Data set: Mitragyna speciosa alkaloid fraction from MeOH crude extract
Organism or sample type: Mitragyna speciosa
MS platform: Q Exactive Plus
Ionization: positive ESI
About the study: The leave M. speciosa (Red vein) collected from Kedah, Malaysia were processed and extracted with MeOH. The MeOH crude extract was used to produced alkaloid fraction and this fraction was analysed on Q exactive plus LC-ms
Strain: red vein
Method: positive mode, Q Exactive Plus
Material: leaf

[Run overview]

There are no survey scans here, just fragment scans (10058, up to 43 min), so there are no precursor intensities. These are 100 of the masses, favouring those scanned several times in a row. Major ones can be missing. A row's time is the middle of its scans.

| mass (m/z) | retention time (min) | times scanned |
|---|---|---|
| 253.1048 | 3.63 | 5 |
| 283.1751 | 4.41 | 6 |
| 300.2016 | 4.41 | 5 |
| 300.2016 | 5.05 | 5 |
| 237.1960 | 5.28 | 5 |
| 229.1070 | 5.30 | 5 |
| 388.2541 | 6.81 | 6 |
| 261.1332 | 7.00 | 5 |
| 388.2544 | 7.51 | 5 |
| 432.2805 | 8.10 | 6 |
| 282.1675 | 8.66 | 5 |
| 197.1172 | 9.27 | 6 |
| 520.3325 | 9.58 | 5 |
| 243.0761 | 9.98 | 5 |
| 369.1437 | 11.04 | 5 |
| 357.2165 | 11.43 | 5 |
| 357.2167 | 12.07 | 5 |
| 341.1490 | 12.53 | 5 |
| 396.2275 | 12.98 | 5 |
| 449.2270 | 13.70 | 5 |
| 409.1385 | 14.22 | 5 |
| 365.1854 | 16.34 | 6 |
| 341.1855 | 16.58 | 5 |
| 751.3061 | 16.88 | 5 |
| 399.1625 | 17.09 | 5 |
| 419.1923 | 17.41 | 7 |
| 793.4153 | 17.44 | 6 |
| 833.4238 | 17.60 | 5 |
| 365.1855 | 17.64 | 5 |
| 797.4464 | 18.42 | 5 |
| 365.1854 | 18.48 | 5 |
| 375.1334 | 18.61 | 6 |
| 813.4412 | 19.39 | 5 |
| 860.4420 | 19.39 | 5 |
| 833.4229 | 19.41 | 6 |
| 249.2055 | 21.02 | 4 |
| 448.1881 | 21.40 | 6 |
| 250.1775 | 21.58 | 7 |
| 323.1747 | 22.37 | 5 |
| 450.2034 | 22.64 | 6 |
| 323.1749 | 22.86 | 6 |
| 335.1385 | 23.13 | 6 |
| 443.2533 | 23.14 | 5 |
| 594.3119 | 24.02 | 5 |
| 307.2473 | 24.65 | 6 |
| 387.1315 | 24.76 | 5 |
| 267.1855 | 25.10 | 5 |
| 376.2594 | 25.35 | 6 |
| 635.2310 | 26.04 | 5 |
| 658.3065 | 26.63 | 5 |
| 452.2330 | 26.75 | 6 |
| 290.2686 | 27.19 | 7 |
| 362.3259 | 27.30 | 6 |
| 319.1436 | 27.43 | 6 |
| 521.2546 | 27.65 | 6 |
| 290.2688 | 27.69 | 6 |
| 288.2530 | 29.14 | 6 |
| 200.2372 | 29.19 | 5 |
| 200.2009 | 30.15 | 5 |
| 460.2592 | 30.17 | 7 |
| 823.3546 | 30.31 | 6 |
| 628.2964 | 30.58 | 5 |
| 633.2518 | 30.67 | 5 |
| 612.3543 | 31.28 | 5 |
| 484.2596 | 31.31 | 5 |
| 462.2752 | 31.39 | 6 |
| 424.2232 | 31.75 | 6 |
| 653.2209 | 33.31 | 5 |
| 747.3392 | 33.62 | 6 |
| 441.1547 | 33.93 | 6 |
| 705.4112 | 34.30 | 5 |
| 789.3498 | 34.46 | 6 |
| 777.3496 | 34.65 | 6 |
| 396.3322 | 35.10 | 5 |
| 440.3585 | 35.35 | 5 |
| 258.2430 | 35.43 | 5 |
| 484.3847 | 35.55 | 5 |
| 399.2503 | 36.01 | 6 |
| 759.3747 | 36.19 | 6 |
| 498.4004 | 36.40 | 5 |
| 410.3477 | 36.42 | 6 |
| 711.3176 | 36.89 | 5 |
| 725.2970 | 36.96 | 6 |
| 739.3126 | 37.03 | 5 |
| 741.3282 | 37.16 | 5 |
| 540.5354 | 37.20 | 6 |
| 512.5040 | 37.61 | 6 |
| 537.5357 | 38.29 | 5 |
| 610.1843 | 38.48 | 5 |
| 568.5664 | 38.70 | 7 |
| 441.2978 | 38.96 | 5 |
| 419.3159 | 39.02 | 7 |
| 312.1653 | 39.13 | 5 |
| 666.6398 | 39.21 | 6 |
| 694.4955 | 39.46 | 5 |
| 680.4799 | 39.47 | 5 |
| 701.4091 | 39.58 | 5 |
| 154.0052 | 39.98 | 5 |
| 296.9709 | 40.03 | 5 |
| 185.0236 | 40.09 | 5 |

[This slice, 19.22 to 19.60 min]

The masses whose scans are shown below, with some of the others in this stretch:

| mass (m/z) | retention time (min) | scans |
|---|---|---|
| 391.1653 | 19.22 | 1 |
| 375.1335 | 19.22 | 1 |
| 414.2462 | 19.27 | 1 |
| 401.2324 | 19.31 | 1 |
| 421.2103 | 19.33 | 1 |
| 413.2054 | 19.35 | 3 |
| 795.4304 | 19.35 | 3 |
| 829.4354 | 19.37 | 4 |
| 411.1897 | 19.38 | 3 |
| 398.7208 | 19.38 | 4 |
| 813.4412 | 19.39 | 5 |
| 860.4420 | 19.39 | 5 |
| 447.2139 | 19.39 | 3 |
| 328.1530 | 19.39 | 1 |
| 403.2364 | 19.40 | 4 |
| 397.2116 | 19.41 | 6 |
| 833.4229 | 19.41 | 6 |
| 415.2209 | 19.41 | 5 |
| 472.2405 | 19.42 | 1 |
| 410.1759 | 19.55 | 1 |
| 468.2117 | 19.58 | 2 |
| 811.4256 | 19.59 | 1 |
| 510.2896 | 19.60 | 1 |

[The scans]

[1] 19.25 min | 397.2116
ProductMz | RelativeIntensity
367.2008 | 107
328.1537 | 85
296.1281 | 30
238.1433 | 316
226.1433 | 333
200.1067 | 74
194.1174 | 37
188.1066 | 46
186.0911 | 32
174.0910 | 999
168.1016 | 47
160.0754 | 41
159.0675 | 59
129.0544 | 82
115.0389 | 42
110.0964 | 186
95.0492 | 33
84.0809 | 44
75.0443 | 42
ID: Ion formula C23H29N2O4+; adduct and structure open. May be an in-source fragment. (p = 0.99).
Peaks:
  m/z 367.2008 C22H27N2O3+ loss of CH2O
  m/z 328.1537 C19H22NO4+ loss of C4H7N
  m/z 238.1433 C13H20NO3+
  m/z 226.1433 C12H20NO3+
  m/z 200.1067 C13H14NO+
  m/z 188.1066 C12H14NO+
  m/z 174.0910 C11H12NO+
  m/z 168.1016 C9H14NO2+
  m/z 160.0754 C10H10NO+
  m/z 129.0544 C6H9O3+
  m/z 115.0389 C5H7O3+
  m/z 110.0964 C7H12N+
  m/z 84.0809 C5H10N+
  m/z 75.0443 C3H7O2+

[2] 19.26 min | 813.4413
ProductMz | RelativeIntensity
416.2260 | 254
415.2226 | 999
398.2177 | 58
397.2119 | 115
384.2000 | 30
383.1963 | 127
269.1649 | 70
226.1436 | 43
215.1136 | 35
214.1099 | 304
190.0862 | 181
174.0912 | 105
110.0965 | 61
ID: Tentatively CCC1CN2CCc3c([nH]c4c(C56CCN7CC(CC)C(C(=COC)C(=O)OC)CC(O)C75Nc5cccc(OC)c56)ccc(OC)c34)C2CC1C(=COC)C(=O)OC or a related isomer (C46H60N4O9, [M+H]+). (p = 0.51).
Peaks:
  m/z 415.2226 C23H31N2O5+
  m/z 398.2177 C20H32NO7+
  m/z 397.2119 C23H29N2O4+
  m/z 383.1963 C22H27N2O4+
  m/z 269.1649 C17H21N2O+
  m/z 226.1436 C12H20NO3+
  m/z 214.1099 C13H14N2O+•
  m/z 190.0862 C11H12NO2+
  m/z 174.0912 C11H12NO+
  m/z 110.0965 C7H12N+

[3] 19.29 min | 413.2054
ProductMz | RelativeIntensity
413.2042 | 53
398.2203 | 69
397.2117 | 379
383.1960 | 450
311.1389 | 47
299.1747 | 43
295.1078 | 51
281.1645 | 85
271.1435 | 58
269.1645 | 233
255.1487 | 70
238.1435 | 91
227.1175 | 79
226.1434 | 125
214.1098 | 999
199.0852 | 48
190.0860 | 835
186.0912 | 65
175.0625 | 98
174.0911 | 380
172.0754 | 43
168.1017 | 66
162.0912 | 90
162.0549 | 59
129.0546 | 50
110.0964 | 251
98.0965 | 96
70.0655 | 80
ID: C23H29N2O5+; most likely C23H28N2O5 as [M+H]+. No structure assigned. (p = 0.91). Class: Corynanthean-type alkaloids.
Peaks:
  m/z 413.2042 C23H29N2O5+ precursor
  m/z 383.1960 C22H27N2O4+ loss of CH2O
  m/z 311.1389 C18H19N2O3+
  m/z 299.1747 C18H23N2O2+
  m/z 295.1078 C17H15N2O3+
  m/z 281.1645 C18H21N2O+
  m/z 271.1435 C16H19N2O2+
  m/z 269.1645 C17H21N2O+
  m/z 255.1487 C16H19N2O+
  m/z 238.1435 C13H20NO3+
  m/z 227.1175 C14H15N2O+
  m/z 226.1434 C12H20NO3+
  m/z 214.1098 C13H14N2O+•
  m/z 190.0860 C11H12NO2+
  m/z 186.0912 C12H12NO+
  m/z 174.0911 C11H12NO+
  m/z 172.0754 C11H10NO+
  m/z 168.1017 C9H14NO2+
  m/z 162.0912 C10H12NO+
  m/z 162.0549 C9H8NO2+
  m/z 129.0546 C6H9O3+
  m/z 110.0964 C7H12N+
  m/z 98.0965 C6H12N+
  m/z 70.0655 C4H8N+

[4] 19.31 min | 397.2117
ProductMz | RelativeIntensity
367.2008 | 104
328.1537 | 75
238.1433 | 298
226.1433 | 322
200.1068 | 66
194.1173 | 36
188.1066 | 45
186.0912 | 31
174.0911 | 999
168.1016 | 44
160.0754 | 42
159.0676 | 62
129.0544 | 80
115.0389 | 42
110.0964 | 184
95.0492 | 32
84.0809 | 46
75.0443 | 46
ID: Ion formula C23H29N2O4+; adduct and structure open. May be an in-source fragment. (p = 0.99).
Peaks:
  m/z 367.2008 C22H27N2O3+ loss of CH2O
  m/z 328.1537 C19H22NO4+ loss of C4H7N
  m/z 238.1433 C13H20NO3+
  m/z 226.1433 C12H20NO3+
  m/z 200.1068 C13H14NO+
  m/z 188.1066 C12H14NO+
  m/z 174.0911 C11H12NO+
  m/z 168.1016 C9H14NO2+
  m/z 160.0754 C10H10NO+
  m/z 129.0544 C6H9O3+
  m/z 115.0389 C5H7O3+
  m/z 110.0964 C7H12N+
  m/z 84.0809 C5H10N+
  m/z 75.0443 C3H7O2+

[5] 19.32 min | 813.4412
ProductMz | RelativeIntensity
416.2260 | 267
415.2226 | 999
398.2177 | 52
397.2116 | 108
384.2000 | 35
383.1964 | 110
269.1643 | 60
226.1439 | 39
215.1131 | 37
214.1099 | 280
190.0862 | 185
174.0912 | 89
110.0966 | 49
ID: Tentatively CCC1CN2CCc3c([nH]c4c(C56CCN7CC(CC)C(C(=COC)C(=O)OC)CC(O)C75Nc5cccc(OC)c56)ccc(OC)c34)C2CC1C(=COC)C(=O)OC or a related isomer (C46H60N4O9, [M+H]+). (p = 0.51).
Peaks:
  m/z 415.2226 C23H31N2O5+
  m/z 397.2116 C23H29N2O4+
  m/z 383.1964 C22H27N2O4+
  m/z 269.1643 C17H21N2O+
  m/z 214.1099 C13H14N2O+•
  m/z 190.0862 C11H12NO2+
  m/z 174.0912 C11H12NO+
  m/z 110.0966 C7H12N+

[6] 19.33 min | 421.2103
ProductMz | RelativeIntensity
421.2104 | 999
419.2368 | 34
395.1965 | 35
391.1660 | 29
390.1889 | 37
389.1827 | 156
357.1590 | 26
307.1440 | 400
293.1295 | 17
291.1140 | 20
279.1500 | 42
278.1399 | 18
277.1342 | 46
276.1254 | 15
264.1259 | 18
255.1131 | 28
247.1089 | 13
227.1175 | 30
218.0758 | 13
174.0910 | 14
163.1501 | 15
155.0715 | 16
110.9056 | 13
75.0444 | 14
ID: Likely Mitragynine, CCC1CN2CCc3c([nH]c4cccc(OC)c34)C2CC1C(=COC)C(=O)OC (C23H30N2O4, [M+Na]+). Another ion of the same compound would help confirm this. (p = 0.83).
Peaks:
  m/z 421.2104 C23H30N2NaO4+ precursor
  m/z 389.1827 C22H26N2NaO3+ loss of CH4O
  m/z 279.1500 C18H19N2O+
  m/z 277.1342 C18H17N2O+
  m/z 227.1175 C14H15N2O+

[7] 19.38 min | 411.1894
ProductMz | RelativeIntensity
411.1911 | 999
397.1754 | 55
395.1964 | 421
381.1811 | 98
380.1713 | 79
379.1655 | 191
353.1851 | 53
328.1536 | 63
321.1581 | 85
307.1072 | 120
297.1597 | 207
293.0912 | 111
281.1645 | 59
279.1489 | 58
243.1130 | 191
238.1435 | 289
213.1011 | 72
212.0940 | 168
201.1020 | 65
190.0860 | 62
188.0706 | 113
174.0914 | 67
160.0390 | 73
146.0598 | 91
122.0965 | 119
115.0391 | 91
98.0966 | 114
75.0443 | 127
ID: Best ion formula, uncertain: C23H27N2O5+. This scan alone may not settle the call. (p = 0.77).
Peaks:
  m/z 411.1911 C23H27N2O5+ precursor
  m/z 397.1754 C22H25N2O5+ loss of CH2
  m/z 381.1811 C22H25N2O4+ loss of CH2O
  m/z 379.1655 C22H23N2O4+ loss of CH4O
  m/z 353.1851 C21H25N2O3+ loss of C2H2O2
  m/z 328.1536 C19H22NO4+ loss of C4H5NO
  m/z 307.1072 C18H15N2O3+
  m/z 297.1597 C18H21N2O2+
  m/z 293.0912 C17H13N2O3+
  m/z 281.1645 C18H21N2O+
  m/z 279.1489 C18H19N2O+
  m/z 243.1130 C14H15N2O2+
  m/z 238.1435 C13H20NO3+
  m/z 213.1011 C13H13N2O+
  m/z 212.0940 C13H12N2O+•
  m/z 201.1020 C12H13N2O+
  m/z 190.0860 C11H12NO2+
  m/z 188.0706 C11H10NO2+
  m/z 174.0914 C11H12NO+
  m/z 160.0390 C9H6NO2+
  m/z 146.0598 C9H8NO+
  m/z 122.0965 C8H12N+
  m/z 115.0391 C5H7O3+
  m/z 98.0966 C6H12N+
  m/z 75.0443 C3H7O2+

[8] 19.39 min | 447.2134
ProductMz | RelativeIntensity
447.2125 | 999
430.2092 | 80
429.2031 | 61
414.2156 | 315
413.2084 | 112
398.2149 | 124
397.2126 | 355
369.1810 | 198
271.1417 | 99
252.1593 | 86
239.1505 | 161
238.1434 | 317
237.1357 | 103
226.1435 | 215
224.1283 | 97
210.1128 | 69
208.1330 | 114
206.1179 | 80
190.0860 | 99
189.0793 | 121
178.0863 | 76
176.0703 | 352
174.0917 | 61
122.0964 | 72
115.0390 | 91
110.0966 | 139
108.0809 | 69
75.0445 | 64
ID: Best ion formula, uncertain: C23H31N2O7+. Another ion of the same compound would help confirm this. (p = 0.61).
Peaks:
  m/z 447.2125 C23H31N2O7+ precursor
  m/z 430.2092 C23H30N2O6+•
  m/z 429.2031 C23H29N2O6+ loss of H2O
  m/z 369.1810 C21H25N2O4+ loss of C2H6O3
  m/z 271.1417 C13H21NO5+•
  m/z 252.1593 C14H22NO3+
  m/z 239.1505 C10H23O6+
  m/z 238.1434 C13H20NO3+
  m/z 237.1357 C13H19NO3+•
  m/z 226.1435 C12H20NO3+
  m/z 224.1283 C12H18NO3+
  m/z 210.1128 C11H16NO3+
  m/z 208.1330 C12H18NO2+
  m/z 206.1179 C12H16NO2+
  m/z 190.0860 C11H12NO2+
  m/z 189.0793 C11H11NO2+•
  m/z 178.0863 C10H12NO2+
  m/z 176.0703 C10H10NO2+
  m/z 174.0917 C11H12NO+
  m/z 122.0964 C8H12N+
  m/z 115.0390 C5H7O3+
  m/z 110.0966 C7H12N+
  m/z 108.0809 C7H10N+
  m/z 75.0445 C3H7O2+

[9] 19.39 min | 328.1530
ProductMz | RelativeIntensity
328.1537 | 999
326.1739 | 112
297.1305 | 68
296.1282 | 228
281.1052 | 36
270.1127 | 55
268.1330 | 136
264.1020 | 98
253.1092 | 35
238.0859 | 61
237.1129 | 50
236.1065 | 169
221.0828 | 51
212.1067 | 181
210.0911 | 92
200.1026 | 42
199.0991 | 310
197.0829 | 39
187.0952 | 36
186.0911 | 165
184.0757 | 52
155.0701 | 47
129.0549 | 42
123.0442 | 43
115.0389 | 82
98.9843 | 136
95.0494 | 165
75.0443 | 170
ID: C19H22NO4+; most likely C19H21NO4 as [M+H]+. No structure assigned. (p = 0.81).
Peaks:
  m/z 328.1537 C19H22NO4+ precursor
  m/z 296.1282 C18H18NO3+ loss of CH4O
  m/z 281.1052 C17H15NO3+•
  m/z 270.1127 C16H16NO3+ loss of C3H6O
  m/z 268.1330 C17H18NO2+ loss of C2H4O2
  m/z 264.1020 C17H14NO2+
  m/z 253.1092 C16H15NO2+•
  m/z 238.0859 C15H12NO2+ loss of C4H10O2
  m/z 237.1129 C13H17O4+ loss of C6H5N
  m/z 236.1065 C16H14NO+ loss of C3H8O3
  m/z 221.0828 C15H11NO+•
  m/z 212.1067 C14H14NO+
  m/z 210.0911 C14H12NO+
  m/z 199.0991 C13H13NO+•
  m/z 197.0829 C13H11NO+•
  m/z 186.0911 C12H12NO+
  m/z 184.0757 C12H10NO+
  m/z 155.0701 C8H11O3+
  m/z 129.0549 C6H9O3+
  m/z 123.0442 C7H7O2+
  m/z 115.0389 C5H7O3+
  m/z 95.0494 C6H7O+
  m/z 75.0443 C3H7O2+

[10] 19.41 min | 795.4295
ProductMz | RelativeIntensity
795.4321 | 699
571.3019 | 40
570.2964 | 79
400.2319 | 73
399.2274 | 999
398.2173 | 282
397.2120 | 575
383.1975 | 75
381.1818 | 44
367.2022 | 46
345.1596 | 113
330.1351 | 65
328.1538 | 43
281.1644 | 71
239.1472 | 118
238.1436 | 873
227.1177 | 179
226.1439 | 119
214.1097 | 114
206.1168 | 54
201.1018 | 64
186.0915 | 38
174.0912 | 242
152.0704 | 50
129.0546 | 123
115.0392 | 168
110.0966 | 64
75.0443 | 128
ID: Best ion formula, uncertain: C46H59N4O8+. Another ion of the same compound would help confirm this. (p = 0.53).
Peaks:
  m/z 795.4321 C46H59N4O8+ precursor
  m/z 570.2964 C34H40N3O5+
  m/z 399.2274 C23H31N2O4+
  m/z 397.2120 C23H29N2O4+
  m/z 383.1975 C22H27N2O4+
  m/z 381.1818 C22H25N2O4+
  m/z 367.2022 C22H27N2O3+
  m/z 345.1596 C22H21N2O2+
  m/z 330.1351 C18H20NO5+
  m/z 328.1538 C19H22NO4+
  m/z 281.1644 C18H21N2O+
  m/z 238.1436 C13H20NO3+
  m/z 227.1177 C14H15N2O+
  m/z 226.1439 C12H20NO3+
  m/z 214.1097 C13H14N2O+•
  m/z 206.1168 C12H16NO2+
  m/z 201.1018 C12H13N2O+
  m/z 174.0912 C11H12NO+
  m/z 152.0704 C8H10NO2+
  m/z 129.0546 C6H9O3+
  m/z 115.0392 C5H7O3+
  m/z 110.0966 C7H12N+
  m/z 75.0443 C3H7O2+

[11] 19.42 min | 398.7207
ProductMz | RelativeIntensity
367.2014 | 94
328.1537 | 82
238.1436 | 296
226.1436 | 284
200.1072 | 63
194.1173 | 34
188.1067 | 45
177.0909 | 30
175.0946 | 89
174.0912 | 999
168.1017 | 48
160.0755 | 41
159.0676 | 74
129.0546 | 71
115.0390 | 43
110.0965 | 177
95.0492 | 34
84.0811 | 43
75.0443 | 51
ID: By mass alone: 110.0965 C7H12N+, 75.0443 C3H7O2+. No confident formula. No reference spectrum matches.

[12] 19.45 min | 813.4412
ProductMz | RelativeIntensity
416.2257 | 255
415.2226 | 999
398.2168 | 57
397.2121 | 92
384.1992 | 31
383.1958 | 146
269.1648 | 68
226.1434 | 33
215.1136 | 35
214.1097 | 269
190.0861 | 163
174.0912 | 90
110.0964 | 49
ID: Tentatively CCC1CN2CCc3c([nH]c4c(C56CCN7CC(CC)C(C(=COC)C(=O)OC)CC(O)C75Nc5cccc(OC)c56)ccc(OC)c34)C2CC1C(=COC)C(=O)OC or a related isomer (C46H60N4O9, [M+H]+). (p = 0.51).
Peaks:
  m/z 415.2226 C23H31N2O5+
  m/z 398.2168 C20H32NO7+
  m/z 397.2121 C23H29N2O4+
  m/z 383.1958 C22H27N2O4+
  m/z 269.1648 C17H21N2O+
  m/z 214.1097 C13H14N2O+•
  m/z 190.0861 C11H12NO2+
  m/z 174.0912 C11H12NO+
  m/z 110.0964 C7H12N+

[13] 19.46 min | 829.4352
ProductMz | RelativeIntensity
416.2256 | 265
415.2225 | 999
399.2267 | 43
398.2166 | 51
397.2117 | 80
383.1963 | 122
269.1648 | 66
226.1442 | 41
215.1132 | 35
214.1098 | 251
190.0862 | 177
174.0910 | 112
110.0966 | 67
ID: Best ion formula, uncertain: C46H61N4O10+. Another ion of the same compound would help confirm this. (p = 0.62).
Peaks:
  m/z 415.2225 C23H31N2O5+
  m/z 399.2267 C23H31N2O4+
  m/z 398.2166 C20H32NO7+
  m/z 397.2117 C23H29N2O4+
  m/z 383.1963 C22H27N2O4+
  m/z 269.1648 C17H21N2O+
  m/z 226.1442 C12H20NO3+
  m/z 214.1098 C13H14N2O+•
  m/z 190.0862 C11H12NO2+
  m/z 174.0910 C11H12NO+
  m/z 110.0966 C7H12N+

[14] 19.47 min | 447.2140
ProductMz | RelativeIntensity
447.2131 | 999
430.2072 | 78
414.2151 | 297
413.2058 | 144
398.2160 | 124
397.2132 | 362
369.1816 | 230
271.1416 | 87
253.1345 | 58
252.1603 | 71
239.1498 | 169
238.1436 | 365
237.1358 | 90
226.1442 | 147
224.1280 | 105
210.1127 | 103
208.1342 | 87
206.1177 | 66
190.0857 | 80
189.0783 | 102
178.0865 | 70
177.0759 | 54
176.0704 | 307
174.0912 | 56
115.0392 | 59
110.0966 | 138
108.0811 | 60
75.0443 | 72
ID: Best ion formula, uncertain: C23H31N2O7+. Another ion of the same compound would help confirm this. (p = 0.56).
Peaks:
  m/z 447.2131 C23H31N2O7+ precursor
  m/z 369.1816 C21H25N2O4+ loss of C2H6O3
  m/z 271.1416 C13H21NO5+•
  m/z 253.1345 C16H17N2O+
  m/z 252.1603 C14H22NO3+
  m/z 238.1436 C13H20NO3+
  m/z 237.1358 C13H19NO3+•
  m/z 226.1442 C12H20NO3+
  m/z 224.1280 C12H18NO3+
  m/z 210.1127 C11H16NO3+
  m/z 208.1342 C12H18NO2+
  m/z 206.1177 C12H16NO2+
  m/z 190.0857 C11H12NO2+
  m/z 189.0783 C11H11NO2+•
  m/z 178.0865 C10H12NO2+
  m/z 176.0704 C10H10NO2+
  m/z 174.0912 C11H12NO+
  m/z 115.0392 C5H7O3+
  m/z 110.0966 C7H12N+
  m/z 108.0811 C7H10N+
  m/z 75.0443 C3H7O2+

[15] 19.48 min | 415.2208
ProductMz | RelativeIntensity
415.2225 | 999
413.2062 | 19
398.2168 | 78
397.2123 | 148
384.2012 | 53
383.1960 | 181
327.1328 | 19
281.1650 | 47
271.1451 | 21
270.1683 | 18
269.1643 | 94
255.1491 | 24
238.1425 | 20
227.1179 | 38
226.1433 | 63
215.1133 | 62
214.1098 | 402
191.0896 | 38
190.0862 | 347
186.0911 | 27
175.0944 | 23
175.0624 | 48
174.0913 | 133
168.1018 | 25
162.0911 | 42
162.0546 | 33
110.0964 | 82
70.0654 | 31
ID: Likely 7-Hydroxymitragynine, CCC1CN2CCC3(O)C(=Nc4cccc(OC)c43)C2CC1C(=COC)C(=O)OC or a close isomer (C23H30N2O5, [M+H]+). (p = 0.72).
Peaks:
  m/z 415.2225 C23H31N2O5+ precursor
  m/z 397.2123 C23H29N2O4+ loss of H2O
  m/z 383.1960 C22H27N2O4+ loss of CH4O
  m/z 327.1328 C18H19N2O4+ loss of C5H12O
  m/z 281.1650 C18H21N2O+
  m/z 271.1451 C16H19N2O2+
  m/z 269.1643 C17H21N2O+
  m/z 255.1491 C16H19N2O+
  m/z 238.1425 C13H20NO3+
  m/z 227.1179 C14H15N2O+
  m/z 226.1433 C12H20NO3+
  m/z 214.1098 C13H14N2O+•
  m/z 190.0862 C11H12NO2+
  m/z 186.0911 C12H12NO+
  m/z 175.0624 C10H9NO2+•
  m/z 174.0913 C11H12NO+
  m/z 168.1018 C9H14NO2+
  m/z 162.0911 C10H12NO+
  m/z 162.0546 C9H8NO2+
  m/z 110.0964 C7H12N+
  m/z 70.0654 C4H8N+

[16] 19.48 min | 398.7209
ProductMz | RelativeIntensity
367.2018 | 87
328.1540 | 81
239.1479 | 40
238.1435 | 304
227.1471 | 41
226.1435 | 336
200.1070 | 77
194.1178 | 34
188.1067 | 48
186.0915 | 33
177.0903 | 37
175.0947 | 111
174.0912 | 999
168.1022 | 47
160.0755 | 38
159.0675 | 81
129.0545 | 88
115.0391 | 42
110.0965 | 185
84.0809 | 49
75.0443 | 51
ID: By mass alone: 110.0965 C7H12N+, 75.0443 C3H7O2+. No confident formula. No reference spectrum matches.

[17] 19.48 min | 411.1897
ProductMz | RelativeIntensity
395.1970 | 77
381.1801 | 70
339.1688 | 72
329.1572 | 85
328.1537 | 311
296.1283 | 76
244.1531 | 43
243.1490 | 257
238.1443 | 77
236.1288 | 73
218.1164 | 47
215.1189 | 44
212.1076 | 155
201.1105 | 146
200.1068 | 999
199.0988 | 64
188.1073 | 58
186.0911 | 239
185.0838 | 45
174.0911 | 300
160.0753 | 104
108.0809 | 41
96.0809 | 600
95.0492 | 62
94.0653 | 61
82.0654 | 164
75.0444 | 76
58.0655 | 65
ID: Best ion formula, uncertain: C23H27N2O5+. (p = 0.84).
Peaks:
  m/z 381.1801 C22H25N2O4+ loss of CH2O
  m/z 339.1688 C20H23N2O3+ loss of C3H4O2
  m/z 328.1537 C19H22NO4+ loss of C4H5NO
  m/z 296.1283 C18H18NO3+
  m/z 243.1490 C15H19N2O+
  m/z 238.1443 C13H20NO3+
  m/z 236.1288 C13H18NO3+
  m/z 218.1164 C13H16NO2+
  m/z 215.1189 C13H15N2O+
  m/z 212.1076 C14H14NO+
  m/z 200.1068 C13H14NO+
  m/z 188.1073 C12H14NO+
  m/z 186.0911 C12H12NO+
  m/z 174.0911 C11H12NO+
  m/z 160.0753 C10H10NO+
  m/z 108.0809 C7H10N+
  m/z 96.0809 C6H10N+
  m/z 95.0492 C6H7O+
  m/z 94.0653 C6H8N+
  m/z 82.0654 C5H8N+
  m/z 75.0444 C3H7O2+
  m/z 58.0655 C3H8N+

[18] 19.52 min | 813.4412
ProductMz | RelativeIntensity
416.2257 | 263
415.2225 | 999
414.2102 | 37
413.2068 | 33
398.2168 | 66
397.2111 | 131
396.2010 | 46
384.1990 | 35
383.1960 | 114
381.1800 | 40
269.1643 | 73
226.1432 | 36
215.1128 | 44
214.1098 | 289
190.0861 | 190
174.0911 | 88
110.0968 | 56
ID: Tentatively CCC1CN2CCc3c([nH]c4c(C56CCN7CC(CC)C(C(=COC)C(=O)OC)CC(O)C75Nc5cccc(OC)c56)ccc(OC)c34)C2CC1C(=COC)C(=O)OC or a related isomer (C46H60N4O9, [M+H]+). (p = 0.51).
Peaks:
  m/z 415.2225 C23H31N2O5+
  m/z 398.2168 C20H32NO7+
  m/z 397.2111 C23H29N2O4+
  m/z 396.2010 C20H30NO7+
  m/z 383.1960 C22H27N2O4+
  m/z 269.1643 C17H21N2O+
  m/z 214.1098 C13H14N2O+•
  m/z 190.0861 C11H12NO2+
  m/z 174.0911 C11H12NO+
  m/z 110.0968 C7H12N+

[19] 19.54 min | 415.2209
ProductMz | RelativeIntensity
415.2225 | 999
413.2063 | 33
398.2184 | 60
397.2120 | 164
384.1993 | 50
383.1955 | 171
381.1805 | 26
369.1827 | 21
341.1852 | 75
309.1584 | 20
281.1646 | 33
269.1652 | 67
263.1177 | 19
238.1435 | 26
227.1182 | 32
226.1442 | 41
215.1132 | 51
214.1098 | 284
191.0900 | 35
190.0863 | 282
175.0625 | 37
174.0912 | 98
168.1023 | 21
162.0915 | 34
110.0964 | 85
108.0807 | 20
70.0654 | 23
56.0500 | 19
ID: Likely 7-Hydroxymitragynine, CCC1CN2CCC3(O)C(=Nc4cccc(OC)c43)C2CC1C(=COC)C(=O)OC or a close isomer (C23H30N2O5, [M+H]+). (p = 0.70).
Peaks:
  m/z 415.2225 C23H31N2O5+ precursor
  m/z 398.2184 C23H30N2O4+•
  m/z 397.2120 C23H29N2O4+ loss of H2O
  m/z 383.1955 C22H27N2O4+ loss of CH4O
  m/z 381.1805 C22H25N2O4+
  m/z 369.1827 C21H25N2O4+ loss of C2H6O
  m/z 341.1852 C20H25N2O3+ loss of C3H6O2
  m/z 309.1584 C19H21N2O2+
  m/z 281.1646 C18H21N2O+
  m/z 269.1652 C17H21N2O+
  m/z 238.1435 C13H20NO3+
  m/z 227.1182 C14H15N2O+
  m/z 226.1442 C12H20NO3+
  m/z 214.1098 C13H14N2O+•
  m/z 190.0863 C11H12NO2+
  m/z 175.0625 C10H9NO2+•
  m/z 174.0912 C11H12NO+
  m/z 168.1023 C9H14NO2+
  m/z 162.0915 C10H12NO+
  m/z 110.0964 C7H12N+
  m/z 108.0807 C7H10N+
  m/z 70.0654 C4H8N+
  m/z 56.0500 C3H6N+

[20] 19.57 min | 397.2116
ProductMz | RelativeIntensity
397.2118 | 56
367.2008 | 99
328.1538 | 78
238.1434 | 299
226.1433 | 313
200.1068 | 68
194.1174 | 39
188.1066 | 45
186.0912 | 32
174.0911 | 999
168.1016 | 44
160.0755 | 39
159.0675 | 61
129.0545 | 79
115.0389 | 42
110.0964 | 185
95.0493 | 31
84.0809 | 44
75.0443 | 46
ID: Ion formula C23H29N2O4+; adduct and structure open. May be an in-source fragment. (p = 0.99).
Peaks:
  m/z 397.2118 C23H29N2O4+ precursor
  m/z 367.2008 C22H27N2O3+ loss of CH2O
  m/z 328.1538 C19H22NO4+ loss of C4H7N
  m/z 238.1434 C13H20NO3+
  m/z 226.1433 C12H20NO3+
  m/z 200.1068 C13H14NO+
  m/z 188.1066 C12H14NO+
  m/z 174.0911 C11H12NO+
  m/z 168.1016 C9H14NO2+
  m/z 129.0545 C6H9O3+
  m/z 115.0389 C5H7O3+
  m/z 110.0964 C7H12N+
  m/z 84.0809 C5H10N+
  m/z 75.0443 C3H7O2+

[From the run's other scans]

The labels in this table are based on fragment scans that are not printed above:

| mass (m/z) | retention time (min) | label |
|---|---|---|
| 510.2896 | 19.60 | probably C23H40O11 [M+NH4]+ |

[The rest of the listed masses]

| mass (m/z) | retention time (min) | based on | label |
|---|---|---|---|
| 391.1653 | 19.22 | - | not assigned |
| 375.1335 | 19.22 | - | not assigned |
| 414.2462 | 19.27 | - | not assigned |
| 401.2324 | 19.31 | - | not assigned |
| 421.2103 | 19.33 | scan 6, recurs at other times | likely Mitragynine, C23H30N2O4 [M+Na]+ (perhaps background, or a peak's tail) |
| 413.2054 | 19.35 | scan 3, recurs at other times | probably C23H28N2O5 [M+H]+ (perhaps background, or a peak's tail) |
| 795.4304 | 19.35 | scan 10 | tentatively C46H59N4O8+ |
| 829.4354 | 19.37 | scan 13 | tentatively C46H61N4O10+ |
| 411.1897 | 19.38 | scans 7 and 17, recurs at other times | tentatively C23H27N2O5+ (perhaps background, or a peak's tail) |
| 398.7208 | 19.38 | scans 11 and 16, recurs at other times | not assigned (perhaps background, or a peak's tail) |
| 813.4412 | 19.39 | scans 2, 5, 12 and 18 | tentatively CCC1CN2CCc3c([nH]c4c(C56CCN7CC(CC)C(C(=COC)C(=O)OC)CC(O)C75Nc5cccc(OC)c56)ccc(OC)c34)C2CC1C(=COC)C(=O)OC or an isomer, C46H60N4O9 [M+H]+ |
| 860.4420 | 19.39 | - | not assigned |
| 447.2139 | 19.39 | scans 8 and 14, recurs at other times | tentatively C23H31N2O7+ (perhaps background, or a peak's tail) |
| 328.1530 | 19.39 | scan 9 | probably C19H21NO4 [M+H]+ |
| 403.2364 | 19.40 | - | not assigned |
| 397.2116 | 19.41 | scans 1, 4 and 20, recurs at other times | C23H29N2O4+ (perhaps background, or a peak's tail) |
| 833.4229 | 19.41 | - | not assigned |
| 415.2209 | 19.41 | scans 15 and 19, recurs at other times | likely 7-Hydroxymitragynine or an isomer, C23H30N2O5 [M+H]+ (perhaps background, or a peak's tail) |
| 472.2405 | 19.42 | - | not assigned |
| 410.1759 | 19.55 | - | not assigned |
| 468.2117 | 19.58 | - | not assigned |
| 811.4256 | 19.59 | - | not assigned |